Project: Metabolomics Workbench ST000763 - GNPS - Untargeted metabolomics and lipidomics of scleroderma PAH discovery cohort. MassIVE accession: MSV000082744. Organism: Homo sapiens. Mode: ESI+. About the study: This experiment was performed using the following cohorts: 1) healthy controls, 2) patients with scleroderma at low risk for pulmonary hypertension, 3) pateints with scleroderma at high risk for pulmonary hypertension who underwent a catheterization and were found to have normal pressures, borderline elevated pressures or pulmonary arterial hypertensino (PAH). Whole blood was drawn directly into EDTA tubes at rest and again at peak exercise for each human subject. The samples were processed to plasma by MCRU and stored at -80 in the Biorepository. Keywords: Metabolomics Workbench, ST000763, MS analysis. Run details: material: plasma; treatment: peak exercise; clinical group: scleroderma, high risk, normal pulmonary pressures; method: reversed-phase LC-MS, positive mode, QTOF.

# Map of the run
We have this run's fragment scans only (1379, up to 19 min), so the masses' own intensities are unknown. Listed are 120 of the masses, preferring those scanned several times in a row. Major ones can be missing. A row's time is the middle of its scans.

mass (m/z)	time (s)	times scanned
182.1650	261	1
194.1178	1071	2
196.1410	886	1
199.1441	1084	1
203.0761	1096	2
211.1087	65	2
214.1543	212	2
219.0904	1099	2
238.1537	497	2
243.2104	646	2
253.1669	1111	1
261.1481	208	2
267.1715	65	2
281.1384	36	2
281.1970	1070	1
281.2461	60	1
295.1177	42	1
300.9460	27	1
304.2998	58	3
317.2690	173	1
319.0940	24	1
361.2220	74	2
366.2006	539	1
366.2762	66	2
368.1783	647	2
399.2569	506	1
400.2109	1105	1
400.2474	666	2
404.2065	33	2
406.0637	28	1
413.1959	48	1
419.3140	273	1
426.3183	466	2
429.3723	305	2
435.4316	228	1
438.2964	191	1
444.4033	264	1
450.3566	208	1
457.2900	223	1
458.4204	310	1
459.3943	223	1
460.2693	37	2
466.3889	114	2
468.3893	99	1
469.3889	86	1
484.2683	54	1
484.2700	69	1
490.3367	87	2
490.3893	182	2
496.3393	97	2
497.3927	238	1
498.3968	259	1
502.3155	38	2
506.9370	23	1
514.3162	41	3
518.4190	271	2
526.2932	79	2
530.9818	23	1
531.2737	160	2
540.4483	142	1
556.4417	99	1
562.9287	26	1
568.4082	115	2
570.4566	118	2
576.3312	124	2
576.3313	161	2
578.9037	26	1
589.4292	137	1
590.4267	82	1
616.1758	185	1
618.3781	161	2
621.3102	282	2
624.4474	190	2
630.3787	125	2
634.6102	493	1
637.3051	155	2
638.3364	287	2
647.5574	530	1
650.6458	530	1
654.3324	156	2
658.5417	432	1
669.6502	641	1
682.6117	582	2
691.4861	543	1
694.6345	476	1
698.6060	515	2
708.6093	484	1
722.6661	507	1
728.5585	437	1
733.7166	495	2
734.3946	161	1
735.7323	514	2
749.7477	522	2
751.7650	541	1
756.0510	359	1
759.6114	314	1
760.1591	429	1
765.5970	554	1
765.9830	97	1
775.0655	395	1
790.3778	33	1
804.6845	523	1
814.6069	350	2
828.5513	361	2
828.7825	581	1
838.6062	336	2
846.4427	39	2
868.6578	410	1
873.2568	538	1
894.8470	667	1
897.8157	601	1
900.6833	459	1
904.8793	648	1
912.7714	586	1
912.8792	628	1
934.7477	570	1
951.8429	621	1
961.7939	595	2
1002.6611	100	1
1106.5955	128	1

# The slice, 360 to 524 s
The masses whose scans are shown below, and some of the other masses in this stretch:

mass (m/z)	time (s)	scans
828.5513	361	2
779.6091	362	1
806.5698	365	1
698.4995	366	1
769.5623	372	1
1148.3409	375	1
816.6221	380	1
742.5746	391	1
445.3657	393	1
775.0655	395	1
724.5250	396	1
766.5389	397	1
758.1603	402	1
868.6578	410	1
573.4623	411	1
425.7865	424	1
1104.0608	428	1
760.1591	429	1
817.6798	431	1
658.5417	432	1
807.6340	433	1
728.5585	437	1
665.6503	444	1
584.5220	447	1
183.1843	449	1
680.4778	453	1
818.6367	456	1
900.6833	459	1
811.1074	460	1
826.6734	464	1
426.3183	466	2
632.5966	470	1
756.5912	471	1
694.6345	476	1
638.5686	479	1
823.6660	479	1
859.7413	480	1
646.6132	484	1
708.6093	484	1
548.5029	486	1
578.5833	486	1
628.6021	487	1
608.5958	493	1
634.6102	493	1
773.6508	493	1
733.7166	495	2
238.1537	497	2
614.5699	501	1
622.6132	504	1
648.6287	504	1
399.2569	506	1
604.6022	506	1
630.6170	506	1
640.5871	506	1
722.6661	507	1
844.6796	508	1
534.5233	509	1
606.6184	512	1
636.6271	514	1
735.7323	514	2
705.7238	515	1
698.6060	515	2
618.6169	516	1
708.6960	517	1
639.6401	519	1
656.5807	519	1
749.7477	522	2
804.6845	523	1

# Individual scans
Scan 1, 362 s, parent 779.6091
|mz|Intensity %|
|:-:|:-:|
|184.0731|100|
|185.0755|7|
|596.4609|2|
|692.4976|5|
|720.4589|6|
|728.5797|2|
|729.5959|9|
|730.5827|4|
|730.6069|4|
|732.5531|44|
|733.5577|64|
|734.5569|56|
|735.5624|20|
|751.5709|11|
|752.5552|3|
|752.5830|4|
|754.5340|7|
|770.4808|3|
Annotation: A weak lead: SM 40:5;O2, C45H83N2O6P, [M+H]+.
Assigned peaks: 184.0731 C5H15NO4P+; 692.4976 C40H71NO6P+; 732.5531 C43H77N2O5P+•; 733.5577 C44H78O6P+; 734.5569 C44H79O6P+•; 751.5709 C43H80N2O6P+

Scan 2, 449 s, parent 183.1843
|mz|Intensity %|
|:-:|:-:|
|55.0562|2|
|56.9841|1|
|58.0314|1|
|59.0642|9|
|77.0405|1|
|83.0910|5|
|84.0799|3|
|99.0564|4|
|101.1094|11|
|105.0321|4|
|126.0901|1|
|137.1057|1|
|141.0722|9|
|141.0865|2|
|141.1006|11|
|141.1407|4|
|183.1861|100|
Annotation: Ion formula probably C11H23N2+. A better scan would help confirm this.

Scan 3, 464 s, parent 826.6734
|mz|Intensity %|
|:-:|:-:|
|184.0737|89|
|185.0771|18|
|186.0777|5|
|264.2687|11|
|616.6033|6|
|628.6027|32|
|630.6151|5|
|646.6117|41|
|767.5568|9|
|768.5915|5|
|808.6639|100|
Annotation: Losses from the precursor: H2O to 808.6639, C6H12O6 to 646.6117.

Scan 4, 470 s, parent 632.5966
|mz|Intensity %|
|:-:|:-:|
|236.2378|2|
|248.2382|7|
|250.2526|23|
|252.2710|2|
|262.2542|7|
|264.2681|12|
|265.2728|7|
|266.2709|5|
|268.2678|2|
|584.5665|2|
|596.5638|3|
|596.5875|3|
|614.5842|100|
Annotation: Likely formula C41H77NO3 ([M+H]+, ion C41H78NO3+). Class: Sphingolipids.
Assigned peaks: 248.2382 C17H30N+; 250.2526 C17H32N+; 262.2542 C18H32N+; 264.2681 C18H34N+; 614.5842 C41H76NO2+

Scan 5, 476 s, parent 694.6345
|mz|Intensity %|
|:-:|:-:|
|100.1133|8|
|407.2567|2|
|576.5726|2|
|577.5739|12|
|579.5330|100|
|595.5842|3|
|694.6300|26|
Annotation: Ion formula probably C43H84NO5+.
Assigned peaks: 577.5739 C42H73+; 579.5330 C37H71O4+; 694.6300 C43H84NO5+ (precursor)

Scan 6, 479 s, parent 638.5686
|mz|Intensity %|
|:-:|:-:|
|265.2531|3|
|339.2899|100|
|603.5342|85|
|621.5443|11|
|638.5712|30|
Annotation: Lipid: DG 18:1_18:1 (C39H72O5, [M+NH4]+). Chain lengths come from the fragments; sn-positions and double-bond positions are open.
Assigned peaks: 339.2899 C21H39O3+; 603.5342 C39H71O4+; 621.5443 C39H73O5+; 638.5712 C39H76NO5+ (precursor)

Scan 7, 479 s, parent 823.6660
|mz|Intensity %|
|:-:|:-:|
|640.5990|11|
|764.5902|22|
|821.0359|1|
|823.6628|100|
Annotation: Likely formula C46H93N2O6P ([M+Na]+, ion C46H93N2NaO6P+). Class: Sphingolipids.
Assigned peaks: 640.5990 C41H79NNaO2+; 764.5902 C43H84NNaO6P+; 823.6628 C46H93N2NaO6P+ (precursor)

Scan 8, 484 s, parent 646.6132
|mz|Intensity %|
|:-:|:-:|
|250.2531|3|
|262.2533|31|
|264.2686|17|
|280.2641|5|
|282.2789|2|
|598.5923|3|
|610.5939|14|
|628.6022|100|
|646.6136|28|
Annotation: The ion is C42H80NO3+. Class: Sphingolipids.
Assigned peaks: 262.2533 C18H32N+; 264.2686 C18H34N+; 280.2641 C18H34NO+; 610.5939 C42H76NO+; 628.6022 C42H78NO2+; 646.6136 C42H80NO3+ (precursor)

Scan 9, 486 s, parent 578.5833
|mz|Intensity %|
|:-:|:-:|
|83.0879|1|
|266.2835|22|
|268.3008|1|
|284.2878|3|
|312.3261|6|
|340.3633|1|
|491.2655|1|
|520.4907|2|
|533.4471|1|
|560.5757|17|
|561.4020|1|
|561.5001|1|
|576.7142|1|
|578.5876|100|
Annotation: The ion is C38H76NO2+.
Assigned peaks: 266.2835 C18H36N+; 312.3261 C20H42NO+; 560.5757 C38H74NO+; 578.5876 C38H76NO2+ (precursor)

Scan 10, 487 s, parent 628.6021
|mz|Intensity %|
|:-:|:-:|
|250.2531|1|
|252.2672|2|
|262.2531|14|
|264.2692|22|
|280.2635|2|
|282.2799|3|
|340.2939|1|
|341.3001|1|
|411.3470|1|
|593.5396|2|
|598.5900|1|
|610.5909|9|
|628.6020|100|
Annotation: The ion is C42H78NO2+. Class: Sphingolipids.
Assigned peaks: 250.2531 C17H32N+; 252.2672 C17H34N+; 262.2531 C18H32N+; 264.2692 C18H34N+; 280.2635 C18H34NO+; 282.2799 C18H36NO+; 598.5900 C41H76NO+; 610.5909 C42H76NO+; 628.6020 C42H78NO2+ (precursor)

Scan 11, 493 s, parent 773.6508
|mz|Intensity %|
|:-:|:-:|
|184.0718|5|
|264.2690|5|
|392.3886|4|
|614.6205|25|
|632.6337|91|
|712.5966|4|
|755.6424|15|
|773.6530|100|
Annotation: The ion is C44H90N2O6P+. Class: Organic phosphoric acids and derivatives.
Assigned peaks: 264.2690 C18H34N+; 392.3886 C26H50NO+; 614.6205 C42H80NO+; 632.6337 C42H82NO2+; 712.5966 C42H83NO5P+; 755.6424 C44H88N2O5P+; 773.6530 C44H90N2O6P+ (precursor)

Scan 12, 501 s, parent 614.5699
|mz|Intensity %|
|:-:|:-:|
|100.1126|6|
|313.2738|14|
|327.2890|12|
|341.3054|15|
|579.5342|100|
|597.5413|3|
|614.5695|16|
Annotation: The ion is C37H76NO5+. Class: Glycerolipids.
Assigned peaks: 313.2738 C19H37O3+; 327.2890 C20H39O3+; 341.3054 C21H41O3+; 579.5342 C37H71O4+; 614.5695 C37H76NO5+ (precursor)

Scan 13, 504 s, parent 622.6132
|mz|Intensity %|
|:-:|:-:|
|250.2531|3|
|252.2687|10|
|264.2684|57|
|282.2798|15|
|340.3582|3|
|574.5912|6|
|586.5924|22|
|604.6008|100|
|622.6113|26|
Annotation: [M+H]+ of Cer 18:1;O2/22:0, C40H79NO3 (rule-based lipid annotation).
Assigned peaks: 252.2687 C17H34N+; 264.2684 C18H34N+; 282.2798 C18H36NO+; 574.5912 C39H76NO+; 586.5924 C40H76NO+; 604.6008 C40H78NO2+; 622.6113 C40H80NO3+ (precursor)

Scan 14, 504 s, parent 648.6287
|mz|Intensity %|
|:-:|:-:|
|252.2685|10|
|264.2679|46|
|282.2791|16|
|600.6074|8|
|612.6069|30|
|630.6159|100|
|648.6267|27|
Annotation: The fragments point to ceramide: Cer 18:1;O2/24:1, C42H81NO3, [M+H]+.
Assigned peaks: 252.2685 C17H34N+; 264.2679 C18H34N+; 282.2791 C18H36NO+; 600.6074 C41H78NO+; 612.6069 C42H78NO+; 630.6159 C42H80NO2+; 648.6267 C42H82NO3+ (precursor)

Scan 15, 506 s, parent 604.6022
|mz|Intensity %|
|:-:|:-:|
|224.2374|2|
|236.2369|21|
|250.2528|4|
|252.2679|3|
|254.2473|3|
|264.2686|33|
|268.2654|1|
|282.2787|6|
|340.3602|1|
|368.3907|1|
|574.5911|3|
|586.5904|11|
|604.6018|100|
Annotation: Elutes with scan 13, and together they fit one molecule, C40H79NO3, as [M+H]+ there and [M+H-H2O]+ here. So this ion is probably C40H78NO2+.
Assigned peaks: 224.2374 C15H30N+; 236.2369 C16H30N+; 250.2528 C17H32N+; 252.2679 C17H34N+; 254.2473 C16H32NO+; 264.2686 C18H34N+; 282.2787 C18H36NO+; 574.5911 C39H76NO+; 586.5904 C40H76NO+; 604.6018 C40H78NO2+ (precursor)

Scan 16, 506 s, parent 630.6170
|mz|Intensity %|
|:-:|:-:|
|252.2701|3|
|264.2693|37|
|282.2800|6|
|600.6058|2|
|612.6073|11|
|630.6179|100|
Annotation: Comes out with scan 14, and the two masses fit one molecule, C42H81NO3, as [M+H]+ there and [M+H-H2O]+ here. So this ion is probably C42H80NO2+.
Assigned peaks: 252.2701 C17H34N+; 264.2693 C18H34N+; 282.2800 C18H36NO+; 600.6058 C41H78NO+; 612.6073 C42H78NO+; 630.6179 C42H80NO2+ (precursor)

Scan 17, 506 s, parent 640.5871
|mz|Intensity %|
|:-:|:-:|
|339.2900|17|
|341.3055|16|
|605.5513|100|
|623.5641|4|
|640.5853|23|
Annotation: Likely formula C39H74O5 ([M+NH4]+, ion C39H78NO5+). Class: Glycerolipids.
Assigned peaks: 339.2900 C21H39O3+; 341.3055 C21H41O3+; 605.5513 C39H73O4+; 640.5853 C39H78NO5+ (precursor)

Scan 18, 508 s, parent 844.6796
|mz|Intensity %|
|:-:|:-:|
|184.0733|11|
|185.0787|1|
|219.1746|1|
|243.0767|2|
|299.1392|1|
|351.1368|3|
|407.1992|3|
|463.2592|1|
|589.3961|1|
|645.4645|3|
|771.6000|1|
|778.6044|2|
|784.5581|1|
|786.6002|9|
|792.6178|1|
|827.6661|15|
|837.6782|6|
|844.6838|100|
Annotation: PC 40:1, C48H94NO8P, [M+H]+; phosphatidylcholine by its class-specific fragments.
Assigned peaks: 184.0733 C5H15NO4P+; 219.1746 C15H23O+; 243.0767 C11H16O4P+; 463.2592 C26H40O5P+; 786.6002 C44H85NO8P+; 844.6838 C48H95NO8P+ (precursor)

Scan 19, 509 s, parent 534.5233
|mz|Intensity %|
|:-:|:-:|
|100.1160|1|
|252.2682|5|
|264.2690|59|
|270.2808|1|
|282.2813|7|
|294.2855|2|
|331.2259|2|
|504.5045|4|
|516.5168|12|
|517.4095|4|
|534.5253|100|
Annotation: The fragments point to ceramide: Cer 18:1;O2/17:0, C35H69NO3, [M+H-H2O]+.
Assigned peaks: 252.2682 C17H34N+; 264.2690 C18H34N+; 516.5168 C35H66NO+; 534.5253 C35H68NO2+ (precursor)

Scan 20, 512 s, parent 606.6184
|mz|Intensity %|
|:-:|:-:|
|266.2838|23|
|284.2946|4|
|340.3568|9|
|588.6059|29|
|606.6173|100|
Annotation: The ion is C40H80NO2+. Class: Sphingolipids.
Structure candidates for C40H79NO2 [M+H]+, most likely first: N-[(E,2S,3R)-3-hydroxyoctadec-4-en-2-yl]docosanamide, CCCCCCCCCCCCCC=CC(O)C(C)NC(=O)CCCCCCCCCCCCCCCCCCCCC 0.43; CCCCCCCCCCCCCC=CC(O)CCNC(=O)CCCCCCCCCCCCCCCCCCCCC (in silico) 0.03; CCCCCCCCCCCCCC=CCC(CO)NC(=O)CCCCCCCCCCCCCCCCCCCCC (in silico) 0.03; something else 0.51
Assigned peaks: 266.2838 C18H36N+; 284.2946 C18H38NO+; 340.3568 C22H46NO+; 588.6059 C40H78NO+; 606.6173 C40H80NO2+ (precursor)

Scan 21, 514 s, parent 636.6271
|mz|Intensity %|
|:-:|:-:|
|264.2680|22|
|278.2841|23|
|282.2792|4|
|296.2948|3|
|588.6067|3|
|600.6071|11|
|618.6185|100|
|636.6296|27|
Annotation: Likely formula C41H81NO3 ([M+H]+, ion C41H82NO3+). Class: Sphingolipids.
Assigned peaks: 264.2680 C18H34N+; 278.2841 C19H36N+; 600.6071 C41H78NO+; 618.6185 C41H80NO2+; 636.6296 C41H82NO3+ (precursor)

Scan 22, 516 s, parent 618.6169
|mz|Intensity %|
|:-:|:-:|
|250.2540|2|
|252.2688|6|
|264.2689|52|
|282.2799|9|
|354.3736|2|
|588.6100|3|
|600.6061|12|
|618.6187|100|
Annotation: Comes out with scan 21, and the two masses fit one molecule, C41H81NO3, as [M+H]+ there and [M+H-H2O]+ here. So this ion is probably C41H80NO2+.
Assigned peaks: 252.2688 C17H34N+; 264.2689 C18H34N+; 282.2799 C18H36NO+; 588.6100 C40H78NO+; 600.6061 C41H78NO+; 618.6187 C41H80NO2+ (precursor)

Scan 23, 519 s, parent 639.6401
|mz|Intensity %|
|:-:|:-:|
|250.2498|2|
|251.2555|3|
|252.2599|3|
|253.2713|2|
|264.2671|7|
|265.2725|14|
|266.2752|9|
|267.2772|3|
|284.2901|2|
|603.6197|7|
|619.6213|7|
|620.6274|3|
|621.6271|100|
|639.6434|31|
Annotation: Candidate ion formulas, none certain: C40H83N2O3+ 0.91. Top candidate: [M+H]+ of C40H82N2O3. If C40H83N2O3+: fragment formulas: 621.6271 C40H81N2O2+, 603.6197 C40H79N2O+, 264.2671 C18H34N+.

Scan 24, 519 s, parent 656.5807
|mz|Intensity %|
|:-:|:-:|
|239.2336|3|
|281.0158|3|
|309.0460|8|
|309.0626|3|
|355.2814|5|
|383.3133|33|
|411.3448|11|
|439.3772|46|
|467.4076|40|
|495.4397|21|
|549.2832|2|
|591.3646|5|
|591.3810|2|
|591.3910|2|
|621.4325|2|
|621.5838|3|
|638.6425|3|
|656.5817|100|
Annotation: [M+NH4]+ of TG 36:0, C39H74O6 (rule-based lipid annotation).
Assigned peaks: 411.3448 C25H47O4+; 439.3772 C27H51O4+; 467.4076 C29H55O4+; 495.4397 C31H59O4+; 656.5817 C39H78NO6+ (precursor)

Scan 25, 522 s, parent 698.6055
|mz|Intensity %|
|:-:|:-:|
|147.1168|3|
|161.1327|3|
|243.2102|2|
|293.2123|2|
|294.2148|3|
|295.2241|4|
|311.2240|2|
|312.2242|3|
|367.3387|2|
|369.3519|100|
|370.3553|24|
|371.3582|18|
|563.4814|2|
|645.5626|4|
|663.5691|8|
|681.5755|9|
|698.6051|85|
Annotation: Likely formula C45H76O4 ([M+NH4]+, ion C45H80NO4+). Class: Steroids and steroid derivatives.
Assigned peaks: 369.3519 C27H45+; 645.5626 C45H73O2+; 663.5691 C45H75O3+; 698.6051 C45H80NO4+ (precursor)

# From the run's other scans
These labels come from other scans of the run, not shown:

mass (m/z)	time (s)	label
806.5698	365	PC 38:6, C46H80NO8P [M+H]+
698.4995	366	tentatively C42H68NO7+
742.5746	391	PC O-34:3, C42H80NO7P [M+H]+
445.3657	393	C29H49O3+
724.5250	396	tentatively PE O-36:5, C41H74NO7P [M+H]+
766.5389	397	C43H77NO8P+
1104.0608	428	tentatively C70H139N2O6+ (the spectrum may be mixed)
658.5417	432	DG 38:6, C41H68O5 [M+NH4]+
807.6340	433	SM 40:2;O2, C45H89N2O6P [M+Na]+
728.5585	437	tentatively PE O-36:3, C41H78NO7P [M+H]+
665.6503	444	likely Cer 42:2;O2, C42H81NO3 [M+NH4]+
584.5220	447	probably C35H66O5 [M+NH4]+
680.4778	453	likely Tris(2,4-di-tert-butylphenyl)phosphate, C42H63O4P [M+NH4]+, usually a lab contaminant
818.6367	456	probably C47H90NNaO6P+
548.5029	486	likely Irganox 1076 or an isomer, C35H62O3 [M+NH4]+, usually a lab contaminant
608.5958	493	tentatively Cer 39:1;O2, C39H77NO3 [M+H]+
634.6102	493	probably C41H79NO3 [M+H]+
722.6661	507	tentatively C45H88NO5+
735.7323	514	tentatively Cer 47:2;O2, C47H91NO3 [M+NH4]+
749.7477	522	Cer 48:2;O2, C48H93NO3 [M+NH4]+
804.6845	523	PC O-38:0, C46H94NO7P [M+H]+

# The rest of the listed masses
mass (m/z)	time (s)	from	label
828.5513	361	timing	probably [M+Na]+ of the molecule that gives 806.5698 (PC 38:6)
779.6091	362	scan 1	tentatively SM 40:5;O2, C45H83N2O6P [M+H]+
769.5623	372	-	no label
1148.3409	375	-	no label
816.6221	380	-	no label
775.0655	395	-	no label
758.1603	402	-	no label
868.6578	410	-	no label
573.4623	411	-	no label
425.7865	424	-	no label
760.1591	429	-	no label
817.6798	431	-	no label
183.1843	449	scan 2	tentatively C11H23N2+
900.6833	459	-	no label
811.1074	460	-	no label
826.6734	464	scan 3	no label
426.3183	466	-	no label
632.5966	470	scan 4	probably C41H77NO3 [M+H]+
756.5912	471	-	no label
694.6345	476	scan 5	tentatively C43H84NO5+
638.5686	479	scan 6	DG 18:1_18:1, C39H72O5 [M+NH4]+
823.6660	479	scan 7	probably C46H93N2O6P [M+Na]+
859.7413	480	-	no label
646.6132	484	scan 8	C42H80NO3+
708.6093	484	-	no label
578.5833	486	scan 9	C38H76NO2+
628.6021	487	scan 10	C42H78NO2+
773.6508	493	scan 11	C44H90N2O6P+
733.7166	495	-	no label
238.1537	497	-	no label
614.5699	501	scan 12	C37H76NO5+
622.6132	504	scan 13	Cer 18:1;O2/22:0, C40H79NO3 [M+H]+
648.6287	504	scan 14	Cer 18:1;O2/24:1, C42H81NO3 [M+H]+
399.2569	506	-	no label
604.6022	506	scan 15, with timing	probably [M+H-H2O]+ of the molecule that gives 622.6132 (Cer 18:1;O2/22:0)
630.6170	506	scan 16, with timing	probably [M+H-H2O]+ of the molecule that gives 648.6287 (Cer 18:1;O2/24:1)
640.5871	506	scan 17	probably C39H74O5 [M+NH4]+
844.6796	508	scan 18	PC 40:1, C48H94NO8P [M+H]+
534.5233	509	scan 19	Cer 18:1;O2/17:0, C35H69NO3 [M+H-H2O]+
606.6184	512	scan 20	C40H80NO2+
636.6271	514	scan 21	probably C41H81NO3 [M+H]+
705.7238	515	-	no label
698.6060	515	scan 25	probably C45H76O4 [M+NH4]+
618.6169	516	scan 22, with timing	probably [M+H-H2O]+ of the molecule that gives 636.6271 (C41H81NO3)
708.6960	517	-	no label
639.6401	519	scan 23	no label
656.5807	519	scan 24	TG 36:0, C39H74O6 [M+NH4]+

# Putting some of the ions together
- At 365 s, 2 masses probably come from one molecule, PC 38:6 (C46H80NO8P): 806.5698 [M+H]+ and 828.5513 [M+Na]+.
- At 504 s, 2 masses probably come from one molecule, Cer 18:1;O2/22:0 (C40H79NO3): 622.6132 [M+H]+ and 604.6022 [M+H-H2O]+.
- At 504 s, 2 masses probably come from one molecule, Cer 18:1;O2/24:1 (C42H81NO3): 648.6287 [M+H]+ and 630.6170 [M+H-H2O]+.
- At 514 s, 2 masses probably come from one molecule, C41H81NO3: 636.6271 [M+H]+ and 618.6169 [M+H-H2O]+.